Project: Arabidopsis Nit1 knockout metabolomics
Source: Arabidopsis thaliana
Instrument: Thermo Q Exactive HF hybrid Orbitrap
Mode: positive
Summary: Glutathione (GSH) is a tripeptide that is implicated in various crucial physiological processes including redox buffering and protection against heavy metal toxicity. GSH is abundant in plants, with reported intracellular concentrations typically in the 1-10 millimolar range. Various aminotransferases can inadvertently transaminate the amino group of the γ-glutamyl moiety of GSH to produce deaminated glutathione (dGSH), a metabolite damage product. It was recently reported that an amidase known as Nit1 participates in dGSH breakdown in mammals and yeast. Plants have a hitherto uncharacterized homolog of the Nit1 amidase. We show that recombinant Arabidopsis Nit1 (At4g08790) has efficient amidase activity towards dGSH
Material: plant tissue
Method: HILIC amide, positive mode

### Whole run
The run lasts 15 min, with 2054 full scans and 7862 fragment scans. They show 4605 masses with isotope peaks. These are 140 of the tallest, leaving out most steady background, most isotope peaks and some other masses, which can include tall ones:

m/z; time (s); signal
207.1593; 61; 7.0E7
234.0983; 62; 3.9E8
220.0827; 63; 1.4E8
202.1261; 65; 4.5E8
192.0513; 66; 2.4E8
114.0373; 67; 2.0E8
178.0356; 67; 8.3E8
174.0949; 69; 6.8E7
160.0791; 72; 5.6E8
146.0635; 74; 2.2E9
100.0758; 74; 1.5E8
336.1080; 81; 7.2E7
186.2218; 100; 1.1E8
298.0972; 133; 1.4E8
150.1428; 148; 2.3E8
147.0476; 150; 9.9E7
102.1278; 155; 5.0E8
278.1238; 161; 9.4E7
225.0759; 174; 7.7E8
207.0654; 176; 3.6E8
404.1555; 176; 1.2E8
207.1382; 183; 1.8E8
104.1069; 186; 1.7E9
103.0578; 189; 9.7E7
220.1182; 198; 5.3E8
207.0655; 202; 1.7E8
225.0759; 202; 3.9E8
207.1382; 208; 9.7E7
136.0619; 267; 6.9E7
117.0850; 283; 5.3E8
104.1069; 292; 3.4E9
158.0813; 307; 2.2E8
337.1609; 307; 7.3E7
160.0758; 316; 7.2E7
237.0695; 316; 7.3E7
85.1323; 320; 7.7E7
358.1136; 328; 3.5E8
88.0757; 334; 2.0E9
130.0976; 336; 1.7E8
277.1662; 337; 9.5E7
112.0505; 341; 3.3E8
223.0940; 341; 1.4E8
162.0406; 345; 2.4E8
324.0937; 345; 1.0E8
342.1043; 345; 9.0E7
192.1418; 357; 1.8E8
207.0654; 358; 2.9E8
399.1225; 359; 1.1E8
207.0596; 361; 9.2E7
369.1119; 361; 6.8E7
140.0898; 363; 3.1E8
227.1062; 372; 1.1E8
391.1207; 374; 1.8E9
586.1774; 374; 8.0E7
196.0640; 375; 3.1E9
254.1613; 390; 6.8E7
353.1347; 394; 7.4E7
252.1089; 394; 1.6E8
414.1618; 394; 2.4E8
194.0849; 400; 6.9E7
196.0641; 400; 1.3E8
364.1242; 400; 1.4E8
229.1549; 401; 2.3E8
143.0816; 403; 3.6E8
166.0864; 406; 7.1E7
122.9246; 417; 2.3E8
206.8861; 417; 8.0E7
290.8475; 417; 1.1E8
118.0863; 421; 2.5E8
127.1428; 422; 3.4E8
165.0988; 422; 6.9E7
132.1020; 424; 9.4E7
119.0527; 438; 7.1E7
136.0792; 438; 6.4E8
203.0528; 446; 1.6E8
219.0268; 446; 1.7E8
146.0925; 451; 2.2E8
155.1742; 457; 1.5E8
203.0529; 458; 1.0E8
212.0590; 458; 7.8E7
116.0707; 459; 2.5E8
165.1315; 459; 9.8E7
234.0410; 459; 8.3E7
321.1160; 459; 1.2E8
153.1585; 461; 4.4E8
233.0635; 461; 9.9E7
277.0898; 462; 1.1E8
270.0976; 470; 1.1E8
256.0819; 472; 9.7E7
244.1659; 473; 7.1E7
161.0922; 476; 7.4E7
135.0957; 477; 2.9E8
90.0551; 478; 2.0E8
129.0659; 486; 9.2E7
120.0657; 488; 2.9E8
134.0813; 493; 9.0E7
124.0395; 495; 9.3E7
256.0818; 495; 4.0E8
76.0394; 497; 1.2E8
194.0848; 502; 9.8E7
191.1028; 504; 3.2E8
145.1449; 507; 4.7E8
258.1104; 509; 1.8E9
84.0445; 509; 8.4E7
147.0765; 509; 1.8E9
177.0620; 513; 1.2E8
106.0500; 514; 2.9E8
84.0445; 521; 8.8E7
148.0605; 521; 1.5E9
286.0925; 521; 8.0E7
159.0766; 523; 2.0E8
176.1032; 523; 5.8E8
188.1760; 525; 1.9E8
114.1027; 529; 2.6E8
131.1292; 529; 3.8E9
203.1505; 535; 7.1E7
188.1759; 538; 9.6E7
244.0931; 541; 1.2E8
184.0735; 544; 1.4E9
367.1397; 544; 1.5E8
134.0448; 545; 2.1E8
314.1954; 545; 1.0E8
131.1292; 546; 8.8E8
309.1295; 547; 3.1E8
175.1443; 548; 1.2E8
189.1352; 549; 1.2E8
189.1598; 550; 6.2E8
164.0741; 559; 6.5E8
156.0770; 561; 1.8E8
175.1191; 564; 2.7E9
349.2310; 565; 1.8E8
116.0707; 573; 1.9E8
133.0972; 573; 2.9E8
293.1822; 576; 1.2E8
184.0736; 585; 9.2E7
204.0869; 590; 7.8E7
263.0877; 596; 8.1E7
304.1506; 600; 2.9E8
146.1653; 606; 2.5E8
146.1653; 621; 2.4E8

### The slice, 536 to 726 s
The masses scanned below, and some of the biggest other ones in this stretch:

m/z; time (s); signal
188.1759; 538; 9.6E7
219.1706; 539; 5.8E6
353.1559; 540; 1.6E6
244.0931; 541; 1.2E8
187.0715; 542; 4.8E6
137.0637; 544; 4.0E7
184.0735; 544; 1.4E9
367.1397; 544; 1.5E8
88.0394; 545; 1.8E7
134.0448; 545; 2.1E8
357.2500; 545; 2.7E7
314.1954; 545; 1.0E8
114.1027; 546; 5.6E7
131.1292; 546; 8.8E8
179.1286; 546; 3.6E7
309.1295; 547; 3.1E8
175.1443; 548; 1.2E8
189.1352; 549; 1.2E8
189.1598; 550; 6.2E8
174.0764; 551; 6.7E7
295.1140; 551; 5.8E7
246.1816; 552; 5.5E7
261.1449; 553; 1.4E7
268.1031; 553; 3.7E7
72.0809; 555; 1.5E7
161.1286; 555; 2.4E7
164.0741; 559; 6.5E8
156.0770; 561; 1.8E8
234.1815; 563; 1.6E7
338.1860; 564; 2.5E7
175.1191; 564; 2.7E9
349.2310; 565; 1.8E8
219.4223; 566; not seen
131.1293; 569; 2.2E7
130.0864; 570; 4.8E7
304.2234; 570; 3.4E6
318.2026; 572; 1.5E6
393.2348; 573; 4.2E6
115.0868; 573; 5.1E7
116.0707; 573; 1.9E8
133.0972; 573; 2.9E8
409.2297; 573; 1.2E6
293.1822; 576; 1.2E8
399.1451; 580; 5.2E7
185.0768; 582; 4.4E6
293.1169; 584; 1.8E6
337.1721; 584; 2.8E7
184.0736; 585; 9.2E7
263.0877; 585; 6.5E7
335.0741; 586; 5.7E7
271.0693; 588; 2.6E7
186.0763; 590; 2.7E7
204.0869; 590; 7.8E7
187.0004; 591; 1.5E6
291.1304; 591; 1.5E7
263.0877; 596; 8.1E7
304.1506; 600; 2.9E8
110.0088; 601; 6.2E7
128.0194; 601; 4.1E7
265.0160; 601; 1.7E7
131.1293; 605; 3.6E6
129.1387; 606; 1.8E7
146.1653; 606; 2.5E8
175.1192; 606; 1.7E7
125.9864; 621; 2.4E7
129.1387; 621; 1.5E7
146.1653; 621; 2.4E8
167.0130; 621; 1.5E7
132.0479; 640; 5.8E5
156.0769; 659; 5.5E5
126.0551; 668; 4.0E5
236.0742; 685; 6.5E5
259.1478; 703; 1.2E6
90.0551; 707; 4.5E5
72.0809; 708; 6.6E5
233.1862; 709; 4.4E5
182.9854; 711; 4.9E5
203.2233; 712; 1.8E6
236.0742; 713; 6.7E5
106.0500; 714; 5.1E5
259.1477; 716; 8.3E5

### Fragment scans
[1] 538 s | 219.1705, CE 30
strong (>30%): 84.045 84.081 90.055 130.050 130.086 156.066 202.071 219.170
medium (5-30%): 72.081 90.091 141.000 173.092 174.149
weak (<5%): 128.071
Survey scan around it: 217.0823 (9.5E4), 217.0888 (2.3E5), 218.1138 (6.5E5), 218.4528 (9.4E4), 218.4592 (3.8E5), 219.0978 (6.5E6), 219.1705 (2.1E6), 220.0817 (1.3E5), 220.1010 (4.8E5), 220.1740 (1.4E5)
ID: Likely formula C10H22N2O3 ([M+H]+, ion C10H23N2O3+).
Chance of each structure for C10H22N2O3 [M+H]+:
CCC(O)CNCCCCC(N)C(=O)O (in silico) (0.06)
6-amino-2-(4-hydroxybutylamino)hexanoic acid, NCCCCC(NCCCCO)C(=O)O (0.04)
6-amino-2-(2-hydroxybutylamino)hexanoic acid, CCC(O)CNC(CCCCN)C(=O)O (0.04)
CC(O)C(C)NCCCCC(N)C(=O)O (in silico) (0.03)
NC(CCCCNCCCCO)C(=O)O (in silico) (0.03)
something else (0.80)
Peaks:
m/z 72.081 C4H10N+ (loss of C6H13NO3)
m/z 84.045 C4H6NO+
m/z 84.081 C5H10N+ (loss of C5H13NO3)
m/z 90.055 C3H8NO2+ (loss of C7H15NO)
m/z 90.091 C4H12NO+ (loss of C6H11NO2)
m/z 130.086 C6H12NO2+ (loss of C4H11NO)
m/z 174.149 C9H20NO2+ (loss of CH3NO)
m/z 219.170 C10H23N2O3+ (precursor)

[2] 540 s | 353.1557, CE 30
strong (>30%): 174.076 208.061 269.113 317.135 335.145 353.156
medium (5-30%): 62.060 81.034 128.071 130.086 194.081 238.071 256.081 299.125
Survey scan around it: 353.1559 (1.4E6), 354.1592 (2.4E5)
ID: Likely formula C13H24N2O9 ([M+H]+, ion C13H25N2O9+).
Peaks:
m/z 62.060 C2H8NO+
m/z 81.034 C5H5O+
m/z 128.071 C6H10NO2+
m/z 130.086 C6H12NO2+
m/z 174.076 C7H12NO4+ (loss of C6H13NO5)
m/z 194.081 C10H12NO3+
m/z 208.061 C10H10NO4+
m/z 238.071 C11H12NO5+
m/z 256.081 C11H14NO6+
m/z 269.113 C12H17N2O5+
m/z 299.125 C13H19N2O6+ (loss of 3 H2O)
m/z 317.135 C13H21N2O7+ (loss of 2 H2O)
m/z 335.145 C13H23N2O8+ (loss of H2O)
m/z 353.156 C13H25N2O9+ (precursor)

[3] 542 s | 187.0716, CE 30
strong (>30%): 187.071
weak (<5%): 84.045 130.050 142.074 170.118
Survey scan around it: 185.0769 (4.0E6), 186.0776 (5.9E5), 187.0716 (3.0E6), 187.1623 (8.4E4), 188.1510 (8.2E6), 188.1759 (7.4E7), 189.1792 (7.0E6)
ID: The ion is C7H11N2O4+.
Peaks:
m/z 84.045 C4H6NO+ (loss of C3H5NO3)
m/z 130.050 C5H8NO3+ (loss of C2H3NO)
m/z 187.071 C7H11N2O4+ (precursor)

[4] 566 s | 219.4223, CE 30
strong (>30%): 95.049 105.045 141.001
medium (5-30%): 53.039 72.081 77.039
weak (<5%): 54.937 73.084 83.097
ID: No confident formula. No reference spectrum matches.

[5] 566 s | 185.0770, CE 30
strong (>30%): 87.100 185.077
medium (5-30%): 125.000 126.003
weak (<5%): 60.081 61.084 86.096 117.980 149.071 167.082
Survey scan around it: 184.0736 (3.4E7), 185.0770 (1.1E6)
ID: The ion is C5H15NO4P+. The selected precursor is its M+1 isotope peak.

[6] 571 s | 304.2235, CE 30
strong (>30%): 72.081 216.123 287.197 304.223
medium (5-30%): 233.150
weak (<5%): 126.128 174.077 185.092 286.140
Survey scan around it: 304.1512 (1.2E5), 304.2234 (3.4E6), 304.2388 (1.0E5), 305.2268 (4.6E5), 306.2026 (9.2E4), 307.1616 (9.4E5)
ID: Likely formula C14H29N3O4 ([M+H]+, ion C14H30N3O4+).
Peaks:
m/z 72.081 C4H10N+
m/z 216.123 C10H18NO4+ (loss of C4H12N2)
m/z 233.150 C10H21N2O4+ (loss of C4H9N)
m/z 287.197 C14H27N2O4+ (loss of NH3)
m/z 304.223 C14H30N3O4+ (precursor)

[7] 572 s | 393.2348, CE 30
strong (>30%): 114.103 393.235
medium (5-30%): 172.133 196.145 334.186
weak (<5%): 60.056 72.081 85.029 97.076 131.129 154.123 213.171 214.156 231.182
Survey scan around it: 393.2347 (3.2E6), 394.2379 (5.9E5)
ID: Likely formula C16H32N4O7 ([M+H]+, ion C16H33N4O7+). Class: Fatty Acyls.
Chance of each structure for C16H32N4O7 [M+H]+:
CC(CCOC1OC(CO)C(O)C(O)C1O)C(=O)NCCCCNC(=N)N (in silico) (0.09)
CCC(COC1OC(CO)C(O)C(O)C1O)C(=O)NCCCCNC(=N)N (in silico) (0.07)
something else (0.84)
Peaks:
m/z 72.081 C4H10N+
m/z 85.029 C4H5O2+
m/z 97.076 C5H9N2+
m/z 114.103 C5H12N3+
m/z 131.129 C5H15N4+
m/z 154.123 C9H16NO+
m/z 172.133 C9H18NO2+
m/z 196.145 C10H18N3O+ (loss of C6H15NO6)
m/z 213.171 C10H21N4O+ (loss of C6H12O6)
m/z 214.156 C10H20N3O2+ (loss of C6H13NO5)
m/z 231.182 C10H23N4O2+ (loss of C6H10O5)
m/z 334.186 C15H28NO7+ (loss of CH5N3)
m/z 393.235 C16H33N4O7+ (precursor)

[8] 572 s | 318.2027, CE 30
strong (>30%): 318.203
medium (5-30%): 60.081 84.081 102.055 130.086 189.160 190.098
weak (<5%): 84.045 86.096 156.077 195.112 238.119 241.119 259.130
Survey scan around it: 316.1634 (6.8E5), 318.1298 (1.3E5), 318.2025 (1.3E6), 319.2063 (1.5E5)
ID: Likely formula C14H27N3O5 ([M+H]+, ion C14H28N3O5+). Class: Carboxylic acids and derivatives.
Peaks:
m/z 60.081 C3H10N+
m/z 84.045 C4H6NO+
m/z 84.081 C5H10N+
m/z 86.096 C5H12N+
m/z 102.055 C4H8NO2+
m/z 130.086 C6H12NO2+ (loss of C8H16N2O3)
m/z 156.077 C6H10N3O2+ (loss of C8H18O3)
m/z 189.160 C9H21N2O2+ (loss of C5H7NO3)
m/z 238.119 C11H16N3O3+
m/z 241.119 C11H17N2O4+
m/z 259.130 C11H19N2O5+ (loss of C3H9N)
m/z 318.203 C14H28N3O5+ (precursor)

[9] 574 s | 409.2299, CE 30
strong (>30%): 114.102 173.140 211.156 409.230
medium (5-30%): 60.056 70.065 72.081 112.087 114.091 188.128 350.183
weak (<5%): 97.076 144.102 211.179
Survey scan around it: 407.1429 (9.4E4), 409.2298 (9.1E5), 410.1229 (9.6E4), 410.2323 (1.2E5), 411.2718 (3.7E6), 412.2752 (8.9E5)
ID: Candidate ion formulas, none certain: C16H33N4O8+ 0.73. If right, neutral C16H32N4O8, [M+H]+. If C16H33N4O8+: assigned product ions: 211.156 C10H19N4O+, 188.128 C9H18NO3+, 173.140 C7H17N4O+, 144.102 C7H14NO2+, 114.102 C5H12N3+, 114.091 C6H12NO+, 112.087 C5H10N3+, 72.081 C4H10N+, 70.065 C4H8N+. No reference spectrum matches.

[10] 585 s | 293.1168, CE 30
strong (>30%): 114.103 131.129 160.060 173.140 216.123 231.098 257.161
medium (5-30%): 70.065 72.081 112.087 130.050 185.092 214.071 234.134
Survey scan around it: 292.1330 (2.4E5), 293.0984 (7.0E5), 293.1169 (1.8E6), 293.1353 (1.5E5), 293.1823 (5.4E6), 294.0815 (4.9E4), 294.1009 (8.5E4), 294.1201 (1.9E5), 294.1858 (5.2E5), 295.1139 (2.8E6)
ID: By mass alone: 160.060 C6H10NO4+, 130.050 C5H8NO3+, 114.103 C5H12N3+, 112.087 C5H10N3+, 72.081 C4H10N+, 70.065 C4H8N+. Often a marker: 70.065 (proline immonium); isomers are possible. No confident formula. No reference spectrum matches. The spectrum may be mixed.

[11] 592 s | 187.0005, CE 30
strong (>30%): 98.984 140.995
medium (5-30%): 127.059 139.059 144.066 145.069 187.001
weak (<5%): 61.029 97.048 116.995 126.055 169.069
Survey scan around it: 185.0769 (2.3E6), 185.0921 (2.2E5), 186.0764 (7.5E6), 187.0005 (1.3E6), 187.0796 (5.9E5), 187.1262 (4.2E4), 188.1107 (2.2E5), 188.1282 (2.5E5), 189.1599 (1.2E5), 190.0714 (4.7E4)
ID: Likely 3-phosphoglyceric acid, O=C(O)C(O)COP(=O)(O)O (C3H7O7P, [M+H]+). A better scan would help confirm this.
Chance of each structure for C3H7O7P [M+H]+:
3-phosphoglyceric acid, O=C(O)C(O)COP(=O)(O)O (0.74)
2-phosphoglyceric acid, O=C(O)C(CO)OP(=O)(O)O (0.06)
something else (0.20)
Peaks:
m/z 61.029 C2H5O2+ (loss of CH3O5P)
m/z 98.984 H4O4P+ (loss of C3H4O3)
m/z 140.995 C2H6O5P+ (loss of CH2O2)
m/z 187.001 C3H8O7P+ (precursor)

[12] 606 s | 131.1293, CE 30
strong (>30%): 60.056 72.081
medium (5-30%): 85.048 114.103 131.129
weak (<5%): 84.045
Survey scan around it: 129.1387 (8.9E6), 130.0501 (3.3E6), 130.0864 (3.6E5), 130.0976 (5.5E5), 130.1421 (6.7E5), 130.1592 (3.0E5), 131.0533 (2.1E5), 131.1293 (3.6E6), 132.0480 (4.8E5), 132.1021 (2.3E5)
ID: [M+H]+ of C5H14N4; probably Agmatine, N=C(N)NCCCCN or a near isomer.
Chance of each structure for C5H14N4 [M+H]+:
Agmatine, N=C(N)NCCCCN (0.45)
something else (0.55)
Peaks:
m/z 72.081 C4H10N+ (loss of CH5N3)
m/z 114.103 C5H12N3+ (loss of NH3)
m/z 131.129 C5H15N4+ (precursor)

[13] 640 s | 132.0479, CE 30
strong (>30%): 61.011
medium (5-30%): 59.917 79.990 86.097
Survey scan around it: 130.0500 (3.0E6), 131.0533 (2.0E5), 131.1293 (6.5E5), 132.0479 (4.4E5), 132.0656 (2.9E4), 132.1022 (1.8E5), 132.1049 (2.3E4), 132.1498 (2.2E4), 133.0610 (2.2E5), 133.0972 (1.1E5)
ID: The ion is C5H10NOS+.
Peaks:
m/z 61.011 C2H5S+ (loss of C3H5NO)

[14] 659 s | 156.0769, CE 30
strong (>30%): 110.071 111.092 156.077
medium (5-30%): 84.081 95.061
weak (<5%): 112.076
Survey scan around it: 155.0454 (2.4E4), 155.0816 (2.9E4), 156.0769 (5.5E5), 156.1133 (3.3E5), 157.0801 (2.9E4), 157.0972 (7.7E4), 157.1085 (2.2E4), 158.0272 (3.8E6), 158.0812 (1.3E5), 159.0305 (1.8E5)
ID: C6H9N3O2, seen as [M+H]+; assigned to histidine, NC(Cc1c[nH]cn1)C(=O)O. Class: Carboxylic acids and derivatives.
Chance of each structure for C6H9N3O2 [M+H]+:
histidine, NC(Cc1c[nH]cn1)C(=O)O (0.91)
something else (0.09)
Peaks:
m/z 84.081 C5H10N+ (loss of CN2O2)
m/z 95.061 C5H7N2+ (loss of CH3NO2)
m/z 110.071 C5H8N3+ histidine immonium
m/z 156.077 C6H10N3O2+ (precursor)

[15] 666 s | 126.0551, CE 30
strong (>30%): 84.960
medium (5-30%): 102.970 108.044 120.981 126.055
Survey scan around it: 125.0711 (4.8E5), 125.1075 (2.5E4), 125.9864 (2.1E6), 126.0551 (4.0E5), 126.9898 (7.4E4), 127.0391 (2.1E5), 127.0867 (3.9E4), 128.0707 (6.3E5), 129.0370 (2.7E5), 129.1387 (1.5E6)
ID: The ion is C6H8NO2+. A better scan would help confirm this. Some main peaks are unassigned, so the spectrum may be mixed. The spectrum may be mixed.

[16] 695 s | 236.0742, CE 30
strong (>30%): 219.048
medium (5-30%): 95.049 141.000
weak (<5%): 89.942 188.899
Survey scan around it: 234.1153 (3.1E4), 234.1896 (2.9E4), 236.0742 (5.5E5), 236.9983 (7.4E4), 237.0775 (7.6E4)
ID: C12H10O2S, seen as [M+NH4]+; assigned to Diphenylsulfone, O=S(=O)(c1ccccc1)c1ccccc1.
Chance of each structure for C12H10O2S [M+NH4]+:
Diphenylsulfone, O=S(=O)(c1ccccc1)c1ccccc1 (0.95)
something else (0.05)
Peaks:
m/z 95.049 C6H7O+ (loss of C6H7NOS)
m/z 141.000 C6H5O2S+ (*S(=O)(=O)c1ccccc1)
m/z 219.048 C12H11O2S+ (loss of NH3)

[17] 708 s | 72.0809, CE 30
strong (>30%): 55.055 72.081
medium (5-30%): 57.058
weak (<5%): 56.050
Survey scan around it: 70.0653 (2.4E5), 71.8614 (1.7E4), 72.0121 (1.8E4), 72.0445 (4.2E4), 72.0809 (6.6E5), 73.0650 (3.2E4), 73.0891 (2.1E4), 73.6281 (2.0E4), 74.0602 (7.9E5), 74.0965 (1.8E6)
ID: The ion is C4H10N+. Possibly formed in the source.
Peaks:
m/z 55.055 C4H7+ (loss of NH3)
m/z 56.050 C3H6N+ (loss of CH4)
m/z 72.081 C4H10N+ (precursor)

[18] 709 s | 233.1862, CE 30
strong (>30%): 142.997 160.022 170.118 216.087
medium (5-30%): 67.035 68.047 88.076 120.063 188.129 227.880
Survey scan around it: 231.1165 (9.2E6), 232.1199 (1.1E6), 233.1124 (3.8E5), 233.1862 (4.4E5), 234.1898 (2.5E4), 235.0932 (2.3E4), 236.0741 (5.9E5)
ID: Tentative composition C11H25N2O3+. Some main peaks are unassigned, so the spectrum may be mixed.

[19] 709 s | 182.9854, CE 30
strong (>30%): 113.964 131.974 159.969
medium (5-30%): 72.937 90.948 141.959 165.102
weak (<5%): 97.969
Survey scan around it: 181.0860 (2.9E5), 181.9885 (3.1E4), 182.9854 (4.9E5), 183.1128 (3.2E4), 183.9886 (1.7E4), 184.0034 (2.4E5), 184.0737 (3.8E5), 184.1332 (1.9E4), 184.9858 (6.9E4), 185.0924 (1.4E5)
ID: Reads as inorganic or metal-containing ion.

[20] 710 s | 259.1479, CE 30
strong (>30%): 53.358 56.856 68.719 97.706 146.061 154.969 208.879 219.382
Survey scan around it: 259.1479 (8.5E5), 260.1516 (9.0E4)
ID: Reads as inorganic or metal-containing ion. A better scan would help confirm this.

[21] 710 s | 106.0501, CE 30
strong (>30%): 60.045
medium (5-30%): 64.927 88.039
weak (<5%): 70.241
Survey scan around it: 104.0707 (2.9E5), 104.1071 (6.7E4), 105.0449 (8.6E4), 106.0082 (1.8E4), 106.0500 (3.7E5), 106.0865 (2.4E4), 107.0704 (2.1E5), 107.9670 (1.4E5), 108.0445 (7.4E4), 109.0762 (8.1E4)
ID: Tentatively SERINE, NC(CO)C(=O)O (C3H7NO3, [M+H]+).
Chance of each structure for C3H7NO3 [M+H]+:
SERINE, NC(CO)C(=O)O (0.62)
something else (0.38)
Peaks:
m/z 60.045 C2H6NO+ (loss of CH2O2)
m/z 88.039 C3H6NO2+ (loss of H2O)

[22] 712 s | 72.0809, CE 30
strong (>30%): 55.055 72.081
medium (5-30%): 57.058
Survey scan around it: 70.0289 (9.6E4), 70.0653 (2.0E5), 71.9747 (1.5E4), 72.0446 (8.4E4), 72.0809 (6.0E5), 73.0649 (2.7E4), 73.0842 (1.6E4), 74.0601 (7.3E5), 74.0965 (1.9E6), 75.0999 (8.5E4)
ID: The ion is C4H10N+. Possibly formed in the source.
Peaks:
m/z 55.055 C4H7+ (loss of NH3)
m/z 72.081 C4H10N+ (precursor)

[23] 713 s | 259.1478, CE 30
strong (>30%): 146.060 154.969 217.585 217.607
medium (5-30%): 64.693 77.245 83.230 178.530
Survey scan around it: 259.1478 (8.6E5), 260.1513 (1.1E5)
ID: Reads as inorganic or metal-containing ion. A better scan would help confirm this.

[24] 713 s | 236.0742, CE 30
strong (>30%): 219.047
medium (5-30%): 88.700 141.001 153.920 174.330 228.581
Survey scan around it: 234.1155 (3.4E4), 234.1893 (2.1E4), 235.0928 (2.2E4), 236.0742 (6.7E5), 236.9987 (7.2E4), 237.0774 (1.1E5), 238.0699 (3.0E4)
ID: The ion is C12H14NO2S+.
Peaks:
m/z 141.001 C6H5O2S+ (loss of C6H9N)
m/z 219.047 C12H11O2S+ (loss of NH3)

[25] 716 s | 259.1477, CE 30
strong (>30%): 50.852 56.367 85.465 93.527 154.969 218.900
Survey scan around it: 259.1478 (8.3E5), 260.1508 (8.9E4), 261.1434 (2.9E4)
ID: Reads as inorganic or metal-containing ion. A better scan would help confirm this.

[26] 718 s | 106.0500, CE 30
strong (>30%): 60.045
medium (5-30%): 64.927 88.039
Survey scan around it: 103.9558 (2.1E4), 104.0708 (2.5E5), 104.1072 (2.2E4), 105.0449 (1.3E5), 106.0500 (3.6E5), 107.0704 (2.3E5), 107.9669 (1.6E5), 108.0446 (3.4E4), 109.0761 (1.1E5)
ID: Tentatively SERINE, NC(CO)C(=O)O (C3H7NO3, [M+H]+).
Chance of each structure for C3H7NO3 [M+H]+:
SERINE, NC(CO)C(=O)O (0.62)
something else (0.38)
Peaks:
m/z 60.045 C2H6NO+ (loss of CH2O2)
m/z 88.039 C3H6NO2+ (loss of H2O)

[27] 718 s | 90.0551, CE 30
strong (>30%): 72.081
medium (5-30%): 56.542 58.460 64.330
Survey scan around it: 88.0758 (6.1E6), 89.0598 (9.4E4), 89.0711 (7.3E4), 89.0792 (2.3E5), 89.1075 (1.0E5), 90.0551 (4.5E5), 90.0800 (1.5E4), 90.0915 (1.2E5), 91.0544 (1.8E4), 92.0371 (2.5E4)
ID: The ion is C3H8NO2+. A better scan would help confirm this. Some main peaks are unassigned, so the spectrum may be mixed.

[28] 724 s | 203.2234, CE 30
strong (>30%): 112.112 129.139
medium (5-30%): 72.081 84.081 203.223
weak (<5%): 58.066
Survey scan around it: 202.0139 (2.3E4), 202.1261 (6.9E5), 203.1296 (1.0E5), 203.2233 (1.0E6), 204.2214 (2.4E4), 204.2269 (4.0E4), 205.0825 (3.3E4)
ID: Neutral formula C10H26N4 ([M+H]+); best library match Spermine, SMILES NCCCNCCCCNCCCN.
Peaks:
m/z 58.066 C3H8N+ (loss of C7H19N3)
m/z 72.081 C4H10N+ (loss of C6H17N3)
m/z 84.081 C5H10N+
m/z 129.139 C7H17N2+ (*CCCCNCCCN)
m/z 203.223 C10H27N4+ (precursor)

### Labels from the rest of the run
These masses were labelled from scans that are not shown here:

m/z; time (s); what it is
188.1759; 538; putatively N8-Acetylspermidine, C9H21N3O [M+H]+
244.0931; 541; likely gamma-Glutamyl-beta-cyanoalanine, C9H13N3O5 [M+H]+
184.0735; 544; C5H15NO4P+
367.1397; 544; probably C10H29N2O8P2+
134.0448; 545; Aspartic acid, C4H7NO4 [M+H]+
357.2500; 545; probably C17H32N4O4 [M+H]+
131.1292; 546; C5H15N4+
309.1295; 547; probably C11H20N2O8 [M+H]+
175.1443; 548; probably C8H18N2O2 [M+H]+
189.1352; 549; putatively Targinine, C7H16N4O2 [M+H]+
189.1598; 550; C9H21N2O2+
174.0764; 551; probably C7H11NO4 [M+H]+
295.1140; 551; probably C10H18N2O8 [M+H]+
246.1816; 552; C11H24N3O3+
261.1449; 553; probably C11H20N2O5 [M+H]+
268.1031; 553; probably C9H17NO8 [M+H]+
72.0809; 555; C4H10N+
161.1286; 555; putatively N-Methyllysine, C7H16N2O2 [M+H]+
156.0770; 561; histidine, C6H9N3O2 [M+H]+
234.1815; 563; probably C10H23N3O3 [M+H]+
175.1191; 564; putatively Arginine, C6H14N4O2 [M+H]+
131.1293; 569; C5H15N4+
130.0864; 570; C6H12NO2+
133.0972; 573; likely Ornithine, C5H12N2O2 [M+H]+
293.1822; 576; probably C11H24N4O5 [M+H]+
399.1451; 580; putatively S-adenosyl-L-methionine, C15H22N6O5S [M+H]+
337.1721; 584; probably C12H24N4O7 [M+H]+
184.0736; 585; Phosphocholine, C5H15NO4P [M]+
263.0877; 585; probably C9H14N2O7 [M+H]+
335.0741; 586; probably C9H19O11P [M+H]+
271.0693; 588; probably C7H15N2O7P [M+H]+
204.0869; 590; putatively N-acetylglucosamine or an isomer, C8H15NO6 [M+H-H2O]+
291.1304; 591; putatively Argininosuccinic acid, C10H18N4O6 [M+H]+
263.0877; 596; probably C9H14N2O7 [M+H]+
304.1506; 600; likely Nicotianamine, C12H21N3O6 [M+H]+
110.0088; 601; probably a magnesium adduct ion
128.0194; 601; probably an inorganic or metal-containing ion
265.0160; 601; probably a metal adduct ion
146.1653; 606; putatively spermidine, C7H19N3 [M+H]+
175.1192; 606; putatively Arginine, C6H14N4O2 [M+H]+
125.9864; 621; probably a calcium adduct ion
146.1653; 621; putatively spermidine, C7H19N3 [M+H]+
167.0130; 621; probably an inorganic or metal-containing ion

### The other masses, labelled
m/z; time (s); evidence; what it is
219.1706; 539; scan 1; probably C10H22N2O3 [M+H]+
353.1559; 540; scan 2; probably C13H24N2O9 [M+H]+
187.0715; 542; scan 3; C7H11N2O4+
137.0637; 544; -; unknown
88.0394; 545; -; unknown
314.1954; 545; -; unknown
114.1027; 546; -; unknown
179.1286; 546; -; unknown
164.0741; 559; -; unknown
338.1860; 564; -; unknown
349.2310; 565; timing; probably [2M+H]+ of the molecule that gives 175.1191 (putatively Arginine)
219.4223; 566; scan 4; unknown
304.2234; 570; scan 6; probably C14H29N3O4 [M+H]+
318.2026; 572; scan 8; probably C14H27N3O5 [M+H]+
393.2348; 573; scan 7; probably C16H32N4O7 [M+H]+
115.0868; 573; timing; probably [M+H-H2O]+ of the molecule that gives 133.0972 (likely Ornithine)
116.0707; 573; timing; probably [M+H-NH3]+ of the molecule that gives 133.0972 (likely Ornithine)
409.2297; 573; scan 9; unknown
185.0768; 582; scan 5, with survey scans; probably an isotope peak of 184.0736
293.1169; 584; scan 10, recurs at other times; unknown (perhaps background, or a peak's tail)
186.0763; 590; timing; probably [M+H-2H2O]+ of the molecule that gives 204.0869 (putatively N-acetylglucosamine or an isomer)
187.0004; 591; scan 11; likely 3-phosphoglyceric acid, C3H7O7P [M+H]+
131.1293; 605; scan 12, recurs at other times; likely Agmatine or an isomer, C5H14N4 [M+H]+ (perhaps background, or a peak's tail)
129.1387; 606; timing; probably [M+H-NH3]+ of the molecule that gives 146.1653 (putatively spermidine)
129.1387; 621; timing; probably [M+H-NH3]+ of the molecule that gives 146.1653 (putatively spermidine)
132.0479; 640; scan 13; C5H10NOS+
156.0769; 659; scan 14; histidine, C6H9N3O2 [M+H]+
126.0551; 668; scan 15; probably C6H8NO2+ (the spectrum may be mixed)
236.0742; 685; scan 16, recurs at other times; Diphenylsulfone, C12H10O2S [M+NH4]+, usually a lab contaminant (perhaps background, or a peak's tail)
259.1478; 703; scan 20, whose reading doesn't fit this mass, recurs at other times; unknown (perhaps background, or a peak's tail)
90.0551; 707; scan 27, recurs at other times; probably C3H8NO2+ (the spectrum may be mixed) (perhaps background, or a peak's tail)
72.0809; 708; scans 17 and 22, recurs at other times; C4H10N+ (perhaps background, or a peak's tail)
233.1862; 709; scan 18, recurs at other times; tentatively C11H25N2O3+ (the spectrum may be mixed) (perhaps background, or a peak's tail)
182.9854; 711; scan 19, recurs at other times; probably an inorganic or metal-containing ion (perhaps background, or a peak's tail)
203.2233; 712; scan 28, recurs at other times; putatively Spermine, C10H26N4 [M+H]+ (perhaps background, or a peak's tail)
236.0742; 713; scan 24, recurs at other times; C12H14NO2S+ (perhaps background, or a peak's tail)
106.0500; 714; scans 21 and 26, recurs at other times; tentatively SERINE, C3H7NO3 [M+H]+ (perhaps background, or a peak's tail)
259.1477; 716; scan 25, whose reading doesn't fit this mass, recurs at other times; unknown (perhaps background, or a peak's tail)

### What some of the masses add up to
- At 564 s, 2 masses probably come from one molecule, putatively Arginine (C6H14N4O2): 175.1191 [M+H]+ and 349.2310 [2M+H]+.
- At 573 s, 3 masses probably come from one molecule, likely Ornithine (C5H12N2O2): 133.0972 [M+H]+, 115.0868 [M+H-H2O]+ and 116.0707 [M+H-NH3]+.
- At 590 s, 2 masses probably come from one molecule, putatively N-acetylglucosamine or an isomer (C8H15NO6): 204.0869 [M+H-H2O]+ and 186.0763 [M+H-2H2O]+.
- At 606 s, 2 masses probably come from one molecule, putatively spermidine (C7H19N3): 146.1653 [M+H]+ and 129.1387 [M+H-NH3]+.
- At 621 s, 2 masses probably come from one molecule, putatively spermidine (C7H19N3): 146.1653 [M+H]+ and 129.1387 [M+H-NH3]+.